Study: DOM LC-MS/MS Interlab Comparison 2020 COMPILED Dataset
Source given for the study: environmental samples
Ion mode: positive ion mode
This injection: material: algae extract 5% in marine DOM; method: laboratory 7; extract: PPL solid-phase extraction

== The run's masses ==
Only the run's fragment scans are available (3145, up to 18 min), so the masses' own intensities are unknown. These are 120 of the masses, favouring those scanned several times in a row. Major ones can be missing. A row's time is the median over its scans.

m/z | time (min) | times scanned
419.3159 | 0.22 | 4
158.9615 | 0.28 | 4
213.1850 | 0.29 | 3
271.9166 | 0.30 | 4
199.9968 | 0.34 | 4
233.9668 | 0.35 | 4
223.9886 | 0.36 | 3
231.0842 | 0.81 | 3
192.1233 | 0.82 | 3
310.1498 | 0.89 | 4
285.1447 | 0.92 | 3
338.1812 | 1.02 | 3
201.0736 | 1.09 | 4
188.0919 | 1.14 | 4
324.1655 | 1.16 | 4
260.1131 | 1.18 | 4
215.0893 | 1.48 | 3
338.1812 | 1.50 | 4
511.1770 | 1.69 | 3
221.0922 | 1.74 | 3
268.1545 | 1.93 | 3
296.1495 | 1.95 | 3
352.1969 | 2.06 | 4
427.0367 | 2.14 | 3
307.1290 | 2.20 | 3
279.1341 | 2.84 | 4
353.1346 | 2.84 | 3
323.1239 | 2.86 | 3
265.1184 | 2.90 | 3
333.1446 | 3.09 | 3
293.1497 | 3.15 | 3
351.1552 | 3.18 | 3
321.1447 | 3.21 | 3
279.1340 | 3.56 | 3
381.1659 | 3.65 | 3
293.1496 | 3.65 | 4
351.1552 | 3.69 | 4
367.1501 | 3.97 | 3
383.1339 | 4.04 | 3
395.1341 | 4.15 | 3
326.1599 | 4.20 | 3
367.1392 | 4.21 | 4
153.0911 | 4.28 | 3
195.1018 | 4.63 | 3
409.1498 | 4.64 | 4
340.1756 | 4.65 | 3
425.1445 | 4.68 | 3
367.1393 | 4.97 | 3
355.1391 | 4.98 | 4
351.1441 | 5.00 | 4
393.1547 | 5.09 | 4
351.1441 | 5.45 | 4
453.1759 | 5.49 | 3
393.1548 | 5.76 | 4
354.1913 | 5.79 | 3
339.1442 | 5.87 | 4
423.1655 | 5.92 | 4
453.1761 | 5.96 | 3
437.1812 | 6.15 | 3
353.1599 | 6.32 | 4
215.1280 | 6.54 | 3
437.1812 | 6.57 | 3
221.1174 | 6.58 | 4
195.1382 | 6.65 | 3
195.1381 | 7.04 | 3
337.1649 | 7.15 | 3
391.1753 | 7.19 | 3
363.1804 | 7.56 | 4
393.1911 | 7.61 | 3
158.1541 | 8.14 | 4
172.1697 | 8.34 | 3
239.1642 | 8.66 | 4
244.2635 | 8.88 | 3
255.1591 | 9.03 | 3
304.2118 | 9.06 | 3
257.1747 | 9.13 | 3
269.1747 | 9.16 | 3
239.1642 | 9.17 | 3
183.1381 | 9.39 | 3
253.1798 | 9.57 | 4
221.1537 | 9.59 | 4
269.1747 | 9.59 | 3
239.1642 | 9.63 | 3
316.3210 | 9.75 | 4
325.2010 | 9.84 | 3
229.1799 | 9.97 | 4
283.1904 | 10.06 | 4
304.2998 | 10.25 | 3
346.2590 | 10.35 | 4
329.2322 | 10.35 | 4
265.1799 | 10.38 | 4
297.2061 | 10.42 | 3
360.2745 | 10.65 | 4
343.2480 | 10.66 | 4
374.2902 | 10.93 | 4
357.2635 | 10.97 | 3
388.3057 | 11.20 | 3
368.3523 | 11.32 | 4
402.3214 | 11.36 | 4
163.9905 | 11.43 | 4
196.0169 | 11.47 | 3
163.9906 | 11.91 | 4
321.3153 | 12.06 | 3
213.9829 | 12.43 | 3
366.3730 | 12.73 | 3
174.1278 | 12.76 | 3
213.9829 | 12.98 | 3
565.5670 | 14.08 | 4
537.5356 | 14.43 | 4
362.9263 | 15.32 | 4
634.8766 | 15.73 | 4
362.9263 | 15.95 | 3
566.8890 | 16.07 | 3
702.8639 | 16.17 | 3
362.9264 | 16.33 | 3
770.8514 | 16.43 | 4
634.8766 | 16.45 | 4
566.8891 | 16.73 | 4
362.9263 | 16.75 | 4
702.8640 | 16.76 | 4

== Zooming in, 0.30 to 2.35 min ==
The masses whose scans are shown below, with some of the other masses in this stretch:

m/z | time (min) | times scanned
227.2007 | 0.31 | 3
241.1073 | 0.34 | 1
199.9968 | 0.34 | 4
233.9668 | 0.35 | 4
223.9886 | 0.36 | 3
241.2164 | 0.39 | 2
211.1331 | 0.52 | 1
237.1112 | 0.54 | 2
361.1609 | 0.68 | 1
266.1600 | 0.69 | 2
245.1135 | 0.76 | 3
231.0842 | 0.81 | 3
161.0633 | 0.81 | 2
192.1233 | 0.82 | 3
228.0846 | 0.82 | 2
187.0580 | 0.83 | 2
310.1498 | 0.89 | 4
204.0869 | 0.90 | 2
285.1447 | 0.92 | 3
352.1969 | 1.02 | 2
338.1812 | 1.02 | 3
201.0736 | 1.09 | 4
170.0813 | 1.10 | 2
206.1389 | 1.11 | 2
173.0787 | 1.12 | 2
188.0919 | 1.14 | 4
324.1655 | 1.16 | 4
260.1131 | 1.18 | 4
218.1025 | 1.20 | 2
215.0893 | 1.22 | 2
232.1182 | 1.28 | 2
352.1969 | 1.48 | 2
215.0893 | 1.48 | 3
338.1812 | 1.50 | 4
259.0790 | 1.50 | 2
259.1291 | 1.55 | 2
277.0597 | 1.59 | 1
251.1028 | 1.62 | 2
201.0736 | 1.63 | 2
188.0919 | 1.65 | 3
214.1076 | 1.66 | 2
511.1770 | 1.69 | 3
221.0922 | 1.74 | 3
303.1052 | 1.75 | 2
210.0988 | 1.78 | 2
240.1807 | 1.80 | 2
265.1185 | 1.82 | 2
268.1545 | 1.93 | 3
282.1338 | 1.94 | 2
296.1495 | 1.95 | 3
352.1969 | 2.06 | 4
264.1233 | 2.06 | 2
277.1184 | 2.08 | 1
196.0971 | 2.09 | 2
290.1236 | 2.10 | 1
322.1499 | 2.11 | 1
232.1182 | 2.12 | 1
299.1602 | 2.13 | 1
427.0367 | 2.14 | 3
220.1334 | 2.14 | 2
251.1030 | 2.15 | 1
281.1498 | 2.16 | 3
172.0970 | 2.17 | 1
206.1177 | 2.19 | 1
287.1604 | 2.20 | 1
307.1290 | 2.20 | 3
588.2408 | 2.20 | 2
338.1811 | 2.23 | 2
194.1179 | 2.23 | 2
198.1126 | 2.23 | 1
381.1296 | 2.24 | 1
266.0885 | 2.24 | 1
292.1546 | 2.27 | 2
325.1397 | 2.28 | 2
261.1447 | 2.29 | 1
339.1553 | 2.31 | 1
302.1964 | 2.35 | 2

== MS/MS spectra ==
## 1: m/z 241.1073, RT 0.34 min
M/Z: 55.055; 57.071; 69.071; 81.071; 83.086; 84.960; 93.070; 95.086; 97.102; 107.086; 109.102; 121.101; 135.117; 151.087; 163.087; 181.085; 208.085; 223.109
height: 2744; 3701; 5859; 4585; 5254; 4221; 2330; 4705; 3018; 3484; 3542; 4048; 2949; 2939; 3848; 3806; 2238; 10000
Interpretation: Ion formula probably C12H17O5+. Confidence 0.65.
Peak formulas, by exact mass:
  55.055: C4H7+
  57.071: C4H9+
  69.071: C5H9+
  81.071: C6H9+
  83.086: C6H11+
  93.070: C7H9+
  95.086: C7H11+
  97.102: C7H13+
  107.086: C8H11+
  109.102: C8H13+
  121.101: C9H13+
  135.117: C10H15+

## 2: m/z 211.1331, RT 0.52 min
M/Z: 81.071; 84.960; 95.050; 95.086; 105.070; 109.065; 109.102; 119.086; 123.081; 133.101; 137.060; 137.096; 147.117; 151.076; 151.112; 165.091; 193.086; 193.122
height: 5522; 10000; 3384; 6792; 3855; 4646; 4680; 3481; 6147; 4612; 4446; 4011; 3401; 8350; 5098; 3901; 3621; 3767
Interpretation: Likely formula C12H18O3 ([M+H]+, ion C12H19O3+). Confidence 0.75.
Peak formulas, by exact mass:
  81.071: C6H9+
  95.050: C6H7O+
  95.086: C7H11+
  105.070: C8H9+
  109.065: C7H9O+
  109.102: C8H13+
  119.086: C9H11+
  123.081: C8H11O+
  133.101: C10H13+
  137.060: C8H9O2+
  137.096: C9H13O+
  147.117: C11H15+
  151.076: C9H11O2+
  151.112: C10H15O+
  165.091: C10H13O2+
  193.122: C12H17O2+

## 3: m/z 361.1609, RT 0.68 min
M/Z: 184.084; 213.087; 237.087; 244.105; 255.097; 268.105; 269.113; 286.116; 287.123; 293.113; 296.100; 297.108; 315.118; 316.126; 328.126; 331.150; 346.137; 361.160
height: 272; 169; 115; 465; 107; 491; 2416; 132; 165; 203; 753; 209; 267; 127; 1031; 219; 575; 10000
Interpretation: Likely formula C15H24N2O8 ([M+H]+, ion C15H25N2O8+).

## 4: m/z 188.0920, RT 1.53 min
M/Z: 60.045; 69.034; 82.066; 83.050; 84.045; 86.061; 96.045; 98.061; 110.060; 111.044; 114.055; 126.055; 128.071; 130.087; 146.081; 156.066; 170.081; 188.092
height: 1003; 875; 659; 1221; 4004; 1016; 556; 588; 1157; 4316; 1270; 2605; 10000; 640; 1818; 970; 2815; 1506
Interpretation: Ion formula C8H14NO4+; adduct and structure open. May be an in-source fragment. Confidence 1.00.
Peak formulas, by exact mass:
  60.045: C2H6NO+
  69.034: C4H5O+
  82.066: C5H8N+
  83.050: C5H7O+
  84.045: C4H6NO+
  86.061: C4H8NO+
  96.045: C5H6NO+
  98.061: C5H8NO+
  110.060: C6H8NO+
  111.044: C6H7O2+
  114.055: C5H8NO2+
  126.055: C6H8NO2+
  128.071: C6H10NO2+
  130.087: C6H12NO2+
  146.081: C6H12NO3+
  156.066: C7H10NO3+
  170.081: C8H12NO3+
  188.092: C8H14NO4+ precursor

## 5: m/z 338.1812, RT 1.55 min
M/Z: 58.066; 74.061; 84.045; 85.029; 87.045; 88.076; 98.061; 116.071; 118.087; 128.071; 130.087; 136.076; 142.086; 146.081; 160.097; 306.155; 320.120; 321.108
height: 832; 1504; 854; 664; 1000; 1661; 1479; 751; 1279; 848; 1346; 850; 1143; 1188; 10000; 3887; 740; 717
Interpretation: Likely formula C14H27NO8 ([M+H]+, ion C14H28NO8+). Confidence 0.95.
Peak formulas, by exact mass:
  58.066: C3H8N+
  74.061: C3H8NO+
  84.045: C4H6NO+
  85.029: C4H5O2+
  87.045: C4H7O2+
  88.076: C4H10NO+
  98.061: C5H8NO+
  116.071: C5H10NO2+
  118.087: C5H12NO2+
  128.071: C6H10NO2+
  130.087: C6H12NO2+
  136.076: C8H10NO+
  142.086: C7H12NO2+
  146.081: C6H12NO3+
  160.097: C7H14NO3+

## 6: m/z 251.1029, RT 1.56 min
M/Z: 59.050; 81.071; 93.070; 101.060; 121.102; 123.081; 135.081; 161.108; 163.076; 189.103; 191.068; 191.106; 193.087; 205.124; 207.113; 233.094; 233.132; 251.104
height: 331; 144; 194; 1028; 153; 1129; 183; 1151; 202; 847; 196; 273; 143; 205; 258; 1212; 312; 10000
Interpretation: Ion formula C12H15N2O4+; adduct and structure open. Confidence 0.98.
Peak formulas, by exact mass:
  59.050: C3H7O+
  81.071: C6H9+
  93.070: C7H9+
  101.060: C5H9O2+
  121.102: C9H13+
  123.081: C8H11O+
  135.081: C9H11O+
  161.108: C10H13N2+
  163.076: C10H11O2+
  189.103: C11H13N2O+
  193.087: C11H13O3+
  207.113: C11H15N2O2+
  233.094: C12H13N2O3+
  251.104: C12H15N2O4+ precursor

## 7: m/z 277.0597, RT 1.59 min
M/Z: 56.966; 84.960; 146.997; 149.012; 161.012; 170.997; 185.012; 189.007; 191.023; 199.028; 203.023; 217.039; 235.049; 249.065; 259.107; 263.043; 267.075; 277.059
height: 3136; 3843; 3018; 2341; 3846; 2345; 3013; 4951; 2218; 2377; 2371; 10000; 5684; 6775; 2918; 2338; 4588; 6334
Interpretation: Likely calcium adduct ion: CaC9H17O7+. Confidence 0.88.

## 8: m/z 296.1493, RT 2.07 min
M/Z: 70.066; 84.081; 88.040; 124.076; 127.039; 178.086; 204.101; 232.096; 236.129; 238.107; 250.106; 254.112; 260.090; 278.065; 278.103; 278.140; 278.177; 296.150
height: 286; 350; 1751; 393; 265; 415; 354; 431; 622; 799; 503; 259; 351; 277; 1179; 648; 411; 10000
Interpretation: Ion formula C15H22NO5+; adduct and structure open. Confidence 0.99.
Peak formulas, by exact mass:
  70.066: C4H8N+
  84.081: C5H10N+
  88.040: C3H6NO2+
  124.076: C7H10NO+
  127.039: C6H7O3+
  178.086: C10H12NO2+
  236.129: C13H18NO3+
  238.107: C12H16NO4+
  278.140: C15H20NO4+
  296.150: C15H22NO5+ precursor

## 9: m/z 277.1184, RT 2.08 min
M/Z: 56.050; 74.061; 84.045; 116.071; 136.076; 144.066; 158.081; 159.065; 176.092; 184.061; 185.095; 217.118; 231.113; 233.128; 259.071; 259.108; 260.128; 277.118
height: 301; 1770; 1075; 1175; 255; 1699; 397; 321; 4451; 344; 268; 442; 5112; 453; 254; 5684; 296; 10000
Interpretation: Ion formula C14H17N2O4+; adduct and structure open. Confidence 0.99.
Peak formulas, by exact mass:
  56.050: C3H6N+
  74.061: C3H8NO+
  84.045: C4H6NO+
  116.071: C5H10NO2+
  136.076: C8H10NO+
  144.066: C6H10NO3+
  158.081: C7H12NO3+
  159.065: C7H11O4+
  184.061: C8H10NO4+
  231.113: C13H15N2O2+
  233.128: C13H17N2O2+
  259.108: C14H15N2O3+
  277.118: C14H17N2O4+ precursor

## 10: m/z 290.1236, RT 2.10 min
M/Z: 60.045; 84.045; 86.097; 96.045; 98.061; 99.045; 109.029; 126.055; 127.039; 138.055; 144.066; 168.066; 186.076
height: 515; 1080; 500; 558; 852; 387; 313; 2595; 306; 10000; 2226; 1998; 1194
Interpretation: Ion formula C12H20NO7+; adduct and structure open. Confidence 1.00.
Peak formulas, by exact mass:
  60.045: C2H6NO+
  84.045: C4H6NO+
  86.097: C5H12N+
  96.045: C5H6NO+
  98.061: C5H8NO+
  126.055: C6H8NO2+
  138.055: C7H8NO2+
  144.066: C6H10NO3+
  168.066: C8H10NO3+
  186.076: C8H12NO4+

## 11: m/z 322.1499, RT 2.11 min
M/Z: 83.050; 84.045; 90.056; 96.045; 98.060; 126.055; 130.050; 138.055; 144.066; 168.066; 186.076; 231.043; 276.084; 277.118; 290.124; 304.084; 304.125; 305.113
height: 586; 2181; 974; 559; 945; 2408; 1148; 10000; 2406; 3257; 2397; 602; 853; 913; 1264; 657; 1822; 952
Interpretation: Likely formula C13H23NO8 ([M+H]+, ion C13H24NO8+). Confidence 0.93.
Peak formulas, by exact mass:
  83.050: C5H7O+
  84.045: C4H6NO+
  90.056: C3H8NO2+
  96.045: C5H6NO+
  98.060: C5H8NO+
  126.055: C6H8NO2+
  130.050: C5H8NO3+
  138.055: C7H8NO2+
  144.066: C6H10NO3+
  168.066: C8H10NO3+
  186.076: C8H12NO4+
  290.124: C12H20NO7+

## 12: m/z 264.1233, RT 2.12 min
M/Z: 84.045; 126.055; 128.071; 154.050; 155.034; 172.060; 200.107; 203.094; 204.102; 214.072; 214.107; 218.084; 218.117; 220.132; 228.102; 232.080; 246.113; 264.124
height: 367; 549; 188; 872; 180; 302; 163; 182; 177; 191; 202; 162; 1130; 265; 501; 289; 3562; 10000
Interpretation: Ion formula C14H18NO4+; adduct and structure open. Confidence 1.00.
Peak formulas, by exact mass:
  84.045: C4H6NO+
  126.055: C6H8NO2+
  128.071: C6H10NO2+
  154.050: C7H8NO3+
  155.034: C7H7O4+
  172.060: C7H10NO4+
  200.107: C13H14NO+
  204.102: C12H14NO2+
  218.117: C13H16NO2+
  228.102: C14H14NO2+
  246.113: C14H16NO3+
  264.124: C14H18NO4+ precursor

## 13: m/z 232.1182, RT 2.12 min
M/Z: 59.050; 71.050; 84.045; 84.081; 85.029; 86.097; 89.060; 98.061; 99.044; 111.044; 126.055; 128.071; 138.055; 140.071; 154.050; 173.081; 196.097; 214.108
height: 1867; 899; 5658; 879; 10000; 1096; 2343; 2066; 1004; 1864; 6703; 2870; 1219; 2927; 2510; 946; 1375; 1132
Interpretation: Ion formula C10H18NO5+; adduct and structure open. Confidence 0.99.
Peak formulas, by exact mass:
  59.050: C3H7O+
  71.050: C4H7O+
  84.045: C4H6NO+
  84.081: C5H10N+
  85.029: C4H5O2+
  86.097: C5H12N+
  89.060: C4H9O2+
  98.061: C5H8NO+
  99.044: C5H7O2+
  111.044: C6H7O2+
  126.055: C6H8NO2+
  128.071: C6H10NO2+
  138.055: C7H8NO2+
  140.071: C7H10NO2+
  154.050: C7H8NO3+
  173.081: C8H13O4+
  196.097: C10H14NO3+
  214.108: C10H16NO4+

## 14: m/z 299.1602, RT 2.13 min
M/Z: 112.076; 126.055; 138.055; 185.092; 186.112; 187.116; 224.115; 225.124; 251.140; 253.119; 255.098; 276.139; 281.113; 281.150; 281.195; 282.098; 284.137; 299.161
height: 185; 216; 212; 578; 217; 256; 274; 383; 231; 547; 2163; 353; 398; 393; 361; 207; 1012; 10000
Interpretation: Likely formula C14H22N2O5 ([M+H]+, ion C14H23N2O5+). Confidence 0.78.
Peak formulas, by exact mass:
  112.076: C6H10NO+
  126.055: C6H8NO2+
  138.055: C7H8NO2+
  185.092: C8H13N2O3+
  186.112: C9H16NO3+
  225.124: C11H17N2O3+
  251.140: C13H19N2O3+
  253.119: C12H17N2O4+
  255.098: C11H15N2O5+
  281.150: C14H21N2O4+
  284.137: C13H20N2O5+•
  299.161: C14H23N2O5+ precursor

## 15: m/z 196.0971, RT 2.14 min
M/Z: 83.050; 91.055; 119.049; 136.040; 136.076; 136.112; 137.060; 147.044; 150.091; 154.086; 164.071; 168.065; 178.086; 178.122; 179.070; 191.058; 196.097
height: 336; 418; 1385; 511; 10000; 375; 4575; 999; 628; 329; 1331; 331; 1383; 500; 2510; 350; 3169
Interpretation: Level 3: C10H13NO3 | [M+H]+ | Tyrosine methyl ester or isomer | COC(=O)C(N)Cc1ccc(O)cc1.
Peak formulas, by exact mass:
  91.055: C7H7+
  119.049: C8H7O+
  136.076: C8H10NO+
  137.060: C8H9O2+
  147.044: C9H7O2+
  179.070: C10H11O3+
  196.097: C10H14NO3+ precursor

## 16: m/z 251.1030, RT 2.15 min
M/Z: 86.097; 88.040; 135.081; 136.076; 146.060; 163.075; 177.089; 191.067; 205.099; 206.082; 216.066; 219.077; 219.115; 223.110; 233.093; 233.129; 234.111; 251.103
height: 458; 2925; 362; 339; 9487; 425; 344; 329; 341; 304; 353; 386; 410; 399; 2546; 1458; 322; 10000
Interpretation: Likely formula C12H14N2O4 ([M+H]+, ion C12H15N2O4+). Confidence 0.75.
Structure candidates for C12H14N2O4 [M+H]+, most likely first:
  COC(=O)C(N)CC1(O)C(=O)Nc2ccccc21 (in silico) 10%
  other 90%
Peak formulas, by exact mass:
  88.040: C3H6NO2+
  146.060: C9H8NO+
  163.075: C10H11O2+
  219.077: C11H11N2O3+
  233.093: C12H13N2O3+
  251.103: C12H15N2O4+ precursor

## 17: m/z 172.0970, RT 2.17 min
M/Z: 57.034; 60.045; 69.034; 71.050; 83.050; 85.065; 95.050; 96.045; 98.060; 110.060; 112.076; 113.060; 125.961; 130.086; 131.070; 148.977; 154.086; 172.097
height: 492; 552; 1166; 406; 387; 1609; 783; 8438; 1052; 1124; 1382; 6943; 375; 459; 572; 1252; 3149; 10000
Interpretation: Ion formula C8H14NO3+; adduct and structure open. Confidence 0.99.
Peak formulas, by exact mass:
  57.034: C3H5O+
  60.045: C2H6NO+
  69.034: C4H5O+
  71.050: C4H7O+
  83.050: C5H7O+
  85.065: C5H9O+
  95.050: C6H7O+
  96.045: C5H6NO+
  98.060: C5H8NO+
  110.060: C6H8NO+
  112.076: C6H10NO+
  113.060: C6H9O2+
  130.086: C6H12NO2+
  131.070: C6H11O3+
  154.086: C8H12NO2+
  172.097: C8H14NO3+ precursor

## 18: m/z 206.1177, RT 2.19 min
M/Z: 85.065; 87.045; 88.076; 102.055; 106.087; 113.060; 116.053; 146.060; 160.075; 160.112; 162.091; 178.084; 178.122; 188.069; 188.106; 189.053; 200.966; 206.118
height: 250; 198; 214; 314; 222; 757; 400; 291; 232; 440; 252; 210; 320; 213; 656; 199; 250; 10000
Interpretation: Ion formula C12H16NO2+; adduct and structure open. Confidence 0.97.
Peak formulas, by exact mass:
  85.065: C5H9O+
  87.045: C4H7O2+
  88.076: C4H10NO+
  102.055: C4H8NO2+
  106.087: C4H12NO2+
  113.060: C6H9O2+
  146.060: C9H8NO+
  160.112: C11H14N+
  162.091: C10H12NO+
  206.118: C12H16NO2+ precursor

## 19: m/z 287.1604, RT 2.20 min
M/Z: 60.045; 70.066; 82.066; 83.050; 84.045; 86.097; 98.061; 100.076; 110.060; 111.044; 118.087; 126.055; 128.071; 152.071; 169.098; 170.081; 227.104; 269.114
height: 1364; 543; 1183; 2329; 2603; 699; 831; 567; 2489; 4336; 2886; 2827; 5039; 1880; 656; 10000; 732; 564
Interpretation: Ion formula C13H23N2O5+; adduct and structure open. Confidence 0.98.
Peak formulas, by exact mass:
  60.045: C2H6NO+
  70.066: C4H8N+
  82.066: C5H8N+
  83.050: C5H7O+
  84.045: C4H6NO+
  86.097: C5H12N+
  98.061: C5H8NO+
  100.076: C5H10NO+
  110.060: C6H8NO+
  111.044: C6H7O2+
  118.087: C5H12NO2+
  126.055: C6H8NO2+
  128.071: C6H10NO2+
  152.071: C8H10NO2+
  169.098: C8H13N2O2+
  170.081: C8H12NO3+
  227.104: C10H15N2O4+

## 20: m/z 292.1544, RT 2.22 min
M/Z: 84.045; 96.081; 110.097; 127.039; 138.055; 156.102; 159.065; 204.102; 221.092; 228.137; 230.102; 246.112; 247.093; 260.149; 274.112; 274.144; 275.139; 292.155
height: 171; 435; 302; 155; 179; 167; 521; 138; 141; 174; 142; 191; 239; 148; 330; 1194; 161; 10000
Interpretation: Ion formula C16H22NO4+; adduct and structure open. Confidence 0.98.
Peak formulas, by exact mass:
  84.045: C4H6NO+
  96.081: C6H10N+
  110.097: C7H12N+
  127.039: C6H7O3+
  138.055: C7H8NO2+
  156.102: C8H14NO2+
  159.065: C7H11O4+
  204.102: C12H14NO2+
  246.112: C14H16NO3+
  274.144: C16H20NO3+
  292.155: C16H22NO4+ precursor

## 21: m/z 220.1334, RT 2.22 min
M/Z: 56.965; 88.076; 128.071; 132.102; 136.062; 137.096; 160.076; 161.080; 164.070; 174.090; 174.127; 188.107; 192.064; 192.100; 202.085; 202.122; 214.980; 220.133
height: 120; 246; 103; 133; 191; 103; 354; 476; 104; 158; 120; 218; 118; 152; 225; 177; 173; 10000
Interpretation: Ion formula probably C13H18NO2+. Confidence 0.86.
Peak formulas, by exact mass:
  88.076: C4H10NO+
  128.071: C6H10NO2+
  132.102: C6H14NO2+
  137.096: C9H13O+
  160.076: C10H10NO+
  164.070: C9H10NO2+
  188.107: C12H14NO+
  220.133: C13H18NO2+ precursor

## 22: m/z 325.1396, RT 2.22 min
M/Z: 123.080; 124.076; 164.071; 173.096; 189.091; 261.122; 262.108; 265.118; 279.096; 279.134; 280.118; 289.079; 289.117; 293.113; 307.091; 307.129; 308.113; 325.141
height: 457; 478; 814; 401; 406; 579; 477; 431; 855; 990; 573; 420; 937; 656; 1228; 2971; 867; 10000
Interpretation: Ion formula C15H21N2O6+; adduct and structure open. Confidence 0.97.
Peak formulas, by exact mass:
  123.080: C8H11O+
  124.076: C7H10NO+
  164.071: C9H10NO2+
  173.096: C12H13O+
  189.091: C12H13O2+
  262.108: C14H16NO4+
  279.134: C14H19N2O4+
  280.118: C14H18NO5+
  307.129: C15H19N2O5+
  308.113: C15H18NO6+
  325.141: C15H21N2O6+ precursor

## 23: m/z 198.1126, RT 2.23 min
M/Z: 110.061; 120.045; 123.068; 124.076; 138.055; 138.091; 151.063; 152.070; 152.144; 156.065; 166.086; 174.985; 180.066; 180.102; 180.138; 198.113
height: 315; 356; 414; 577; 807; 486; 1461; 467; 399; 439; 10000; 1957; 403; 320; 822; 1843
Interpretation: Likely formula C10H15NO3 ([M+H]+, ion C10H16NO3+). Confidence 0.93.
Peak formulas, by exact mass:
  124.076: C7H10NO+
  138.055: C7H8NO2+
  138.091: C8H12NO+
  151.063: C8H9NO2+•
  152.070: C8H10NO2+
  156.065: C7H10NO3+
  166.086: C9H12NO2+
  198.113: C10H16NO3+ precursor

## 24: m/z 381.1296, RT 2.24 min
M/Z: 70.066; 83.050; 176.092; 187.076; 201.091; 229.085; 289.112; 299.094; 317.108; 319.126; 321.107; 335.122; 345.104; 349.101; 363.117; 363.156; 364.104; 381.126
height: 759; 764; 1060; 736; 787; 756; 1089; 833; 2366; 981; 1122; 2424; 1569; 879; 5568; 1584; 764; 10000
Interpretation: Neutral losses: NH3 to 364.104. By mass alone: 83.050 C5H7O+. No formula scored well. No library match.

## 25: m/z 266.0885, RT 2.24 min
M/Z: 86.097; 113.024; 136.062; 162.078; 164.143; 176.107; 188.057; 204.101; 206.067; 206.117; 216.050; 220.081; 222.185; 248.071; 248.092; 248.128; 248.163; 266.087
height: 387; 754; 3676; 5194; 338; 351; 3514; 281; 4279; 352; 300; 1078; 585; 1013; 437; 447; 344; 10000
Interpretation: Neutral losses: C2H4O2 to 206.067. By mass alone: 162.078 C7H8N5+, 136.062 C5H6N5+, 113.024 C5H5O3+, 86.097 C5H12N+. No formula scored well. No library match.

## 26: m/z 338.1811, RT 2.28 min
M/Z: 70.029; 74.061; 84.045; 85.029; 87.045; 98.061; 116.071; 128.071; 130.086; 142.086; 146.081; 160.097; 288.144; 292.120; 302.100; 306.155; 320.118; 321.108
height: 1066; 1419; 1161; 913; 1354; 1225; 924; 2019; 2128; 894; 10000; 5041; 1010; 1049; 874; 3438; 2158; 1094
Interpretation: Likely formula C14H27NO8 ([M+H]+, ion C14H28NO8+). Confidence 0.95. Likely class: Organooxygen compounds.
Peak formulas, by exact mass:
  70.029: C3H4NO+
  74.061: C3H8NO+
  84.045: C4H6NO+
  85.029: C4H5O2+
  87.045: C4H7O2+
  98.061: C5H8NO+
  116.071: C5H10NO2+
  128.071: C6H10NO2+
  130.086: C6H12NO2+
  142.086: C7H12NO2+
  146.081: C6H12NO3+
  160.097: C7H14NO3+
  306.155: C13H24NO7+

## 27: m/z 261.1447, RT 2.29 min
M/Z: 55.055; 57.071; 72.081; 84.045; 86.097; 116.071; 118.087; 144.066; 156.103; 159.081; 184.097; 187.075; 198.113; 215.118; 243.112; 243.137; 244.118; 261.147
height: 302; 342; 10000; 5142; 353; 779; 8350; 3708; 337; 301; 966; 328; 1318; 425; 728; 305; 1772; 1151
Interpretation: Likely formula C11H20N2O5 ([M+H]+, ion C11H21N2O5+). Confidence 0.97.
Structure candidates for C11H20N2O5 [M+H]+, most likely first:
  COC(=O)C(N)CCC(=O)NC(C(=O)O)C(C)C (in silico) 12%
  other 88%
Peak formulas, by exact mass:
  72.081: C4H10N+
  84.045: C4H6NO+
  116.071: C5H10NO2+
  118.087: C5H12NO2+
  144.066: C6H10NO3+
  184.097: C9H14NO3+
  198.113: C10H16NO3+
  244.118: C11H18NO5+
  261.147: C11H21N2O5+ precursor

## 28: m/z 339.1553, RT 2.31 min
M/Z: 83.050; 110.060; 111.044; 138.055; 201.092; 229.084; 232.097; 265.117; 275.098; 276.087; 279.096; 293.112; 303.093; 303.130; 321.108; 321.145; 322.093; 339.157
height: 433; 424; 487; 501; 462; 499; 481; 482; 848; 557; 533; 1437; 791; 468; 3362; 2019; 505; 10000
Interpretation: Ion formula C16H23N2O6+; adduct and structure open. This ion alone may not settle the call. Confidence 0.97.
Peak formulas, by exact mass:
  83.050: C5H7O+
  110.060: C6H8NO+
  111.044: C6H7O2+
  138.055: C7H8NO2+
  201.092: C13H13O2+
  232.097: C13H14NO3+
  276.087: C14H14NO5+
  321.145: C16H21N2O5+
  339.157: C16H23N2O6+ precursor

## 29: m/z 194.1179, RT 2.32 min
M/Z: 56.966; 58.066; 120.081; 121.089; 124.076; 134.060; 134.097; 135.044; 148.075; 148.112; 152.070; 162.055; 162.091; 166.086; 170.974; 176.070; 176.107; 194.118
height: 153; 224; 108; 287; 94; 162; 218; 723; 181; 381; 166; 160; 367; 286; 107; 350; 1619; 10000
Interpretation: Ion formula C11H16NO2+; adduct and structure open. Confidence 1.00.
Peak formulas, by exact mass:
  58.066: C3H8N+
  120.081: C8H10N+
  121.089: C8H11N+•
  124.076: C7H10NO+
  134.060: C8H8NO+
  134.097: C9H12N+
  135.044: C8H7O2+
  148.075: C9H10NO+
  148.112: C10H14N+
  152.070: C8H10NO2+
  162.091: C10H12NO+
  166.086: C9H12NO2+
  176.107: C11H14NO+
  194.118: C11H16NO2+ precursor

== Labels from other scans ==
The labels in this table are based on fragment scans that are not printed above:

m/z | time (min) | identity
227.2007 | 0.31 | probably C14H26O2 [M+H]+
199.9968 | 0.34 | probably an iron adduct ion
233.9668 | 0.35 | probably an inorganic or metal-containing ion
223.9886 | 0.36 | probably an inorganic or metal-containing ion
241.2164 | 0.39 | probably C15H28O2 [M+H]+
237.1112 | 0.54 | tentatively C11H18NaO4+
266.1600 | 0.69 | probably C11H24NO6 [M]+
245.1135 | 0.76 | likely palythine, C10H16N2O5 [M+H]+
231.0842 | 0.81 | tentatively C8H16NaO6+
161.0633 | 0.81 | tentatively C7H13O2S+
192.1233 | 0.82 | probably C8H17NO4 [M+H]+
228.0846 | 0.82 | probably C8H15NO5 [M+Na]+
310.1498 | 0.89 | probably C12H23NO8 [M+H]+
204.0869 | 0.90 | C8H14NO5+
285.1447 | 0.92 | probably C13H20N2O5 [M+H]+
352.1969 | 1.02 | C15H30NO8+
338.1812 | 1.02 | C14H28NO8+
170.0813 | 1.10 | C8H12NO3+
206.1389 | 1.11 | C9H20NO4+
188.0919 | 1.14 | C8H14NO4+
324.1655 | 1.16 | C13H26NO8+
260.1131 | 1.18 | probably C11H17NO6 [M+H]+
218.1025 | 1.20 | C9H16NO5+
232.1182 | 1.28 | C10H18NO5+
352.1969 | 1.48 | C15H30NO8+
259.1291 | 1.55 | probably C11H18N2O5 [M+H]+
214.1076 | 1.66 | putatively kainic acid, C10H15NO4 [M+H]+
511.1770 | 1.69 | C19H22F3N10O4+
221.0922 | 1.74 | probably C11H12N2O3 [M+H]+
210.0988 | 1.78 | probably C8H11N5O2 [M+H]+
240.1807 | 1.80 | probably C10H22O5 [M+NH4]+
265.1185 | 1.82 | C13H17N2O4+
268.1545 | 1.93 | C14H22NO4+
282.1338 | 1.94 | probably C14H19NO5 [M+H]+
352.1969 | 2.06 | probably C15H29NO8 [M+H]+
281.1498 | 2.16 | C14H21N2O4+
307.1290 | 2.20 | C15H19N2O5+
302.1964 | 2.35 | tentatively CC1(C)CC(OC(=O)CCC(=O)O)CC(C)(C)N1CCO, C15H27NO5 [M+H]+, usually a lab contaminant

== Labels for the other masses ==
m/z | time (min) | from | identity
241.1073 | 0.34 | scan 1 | tentatively C12H17O5+
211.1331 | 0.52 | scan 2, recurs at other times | probably C12H18O3 [M+H]+ (perhaps background, or a peak's tail)
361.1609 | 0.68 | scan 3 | probably C15H24N2O8 [M+H]+
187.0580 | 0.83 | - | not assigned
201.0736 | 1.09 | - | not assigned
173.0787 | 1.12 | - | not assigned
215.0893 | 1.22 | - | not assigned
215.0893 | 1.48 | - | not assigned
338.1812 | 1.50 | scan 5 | probably C14H27NO8 [M+H]+
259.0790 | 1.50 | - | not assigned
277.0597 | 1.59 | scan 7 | probably a calcium adduct ion
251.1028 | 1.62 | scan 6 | C12H15N2O4+
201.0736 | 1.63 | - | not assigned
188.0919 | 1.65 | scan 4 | C8H14NO4+
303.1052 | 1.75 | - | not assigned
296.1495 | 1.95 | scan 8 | C15H22NO5+
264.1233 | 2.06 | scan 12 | C14H18NO4+
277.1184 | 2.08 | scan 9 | C14H17N2O4+
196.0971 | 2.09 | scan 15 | tentatively Tyrosine methyl ester or an isomer, C10H13NO3 [M+H]+
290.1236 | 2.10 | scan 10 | C12H20NO7+
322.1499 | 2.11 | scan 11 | probably C13H23NO8 [M+H]+
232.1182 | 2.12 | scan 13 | C10H18NO5+
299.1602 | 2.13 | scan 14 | probably C14H22N2O5 [M+H]+
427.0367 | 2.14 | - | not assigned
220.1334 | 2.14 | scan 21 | tentatively C13H18NO2+
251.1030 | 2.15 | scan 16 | probably C12H14N2O4 [M+H]+
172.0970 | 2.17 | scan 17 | C8H14NO3+
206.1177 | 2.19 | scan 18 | C12H16NO2+
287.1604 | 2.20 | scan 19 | C13H23N2O5+
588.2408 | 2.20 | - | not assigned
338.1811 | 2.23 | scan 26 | probably C14H27NO8 [M+H]+
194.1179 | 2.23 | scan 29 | C11H16NO2+
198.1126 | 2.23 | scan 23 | probably C10H15NO3 [M+H]+
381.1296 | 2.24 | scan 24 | not assigned
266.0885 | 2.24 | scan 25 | not assigned
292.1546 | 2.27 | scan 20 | C16H22NO4+
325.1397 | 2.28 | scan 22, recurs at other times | C15H21N2O6+ (perhaps background, or a peak's tail)
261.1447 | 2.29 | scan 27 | probably C11H20N2O5 [M+H]+
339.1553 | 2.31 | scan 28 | probably C16H23N2O6+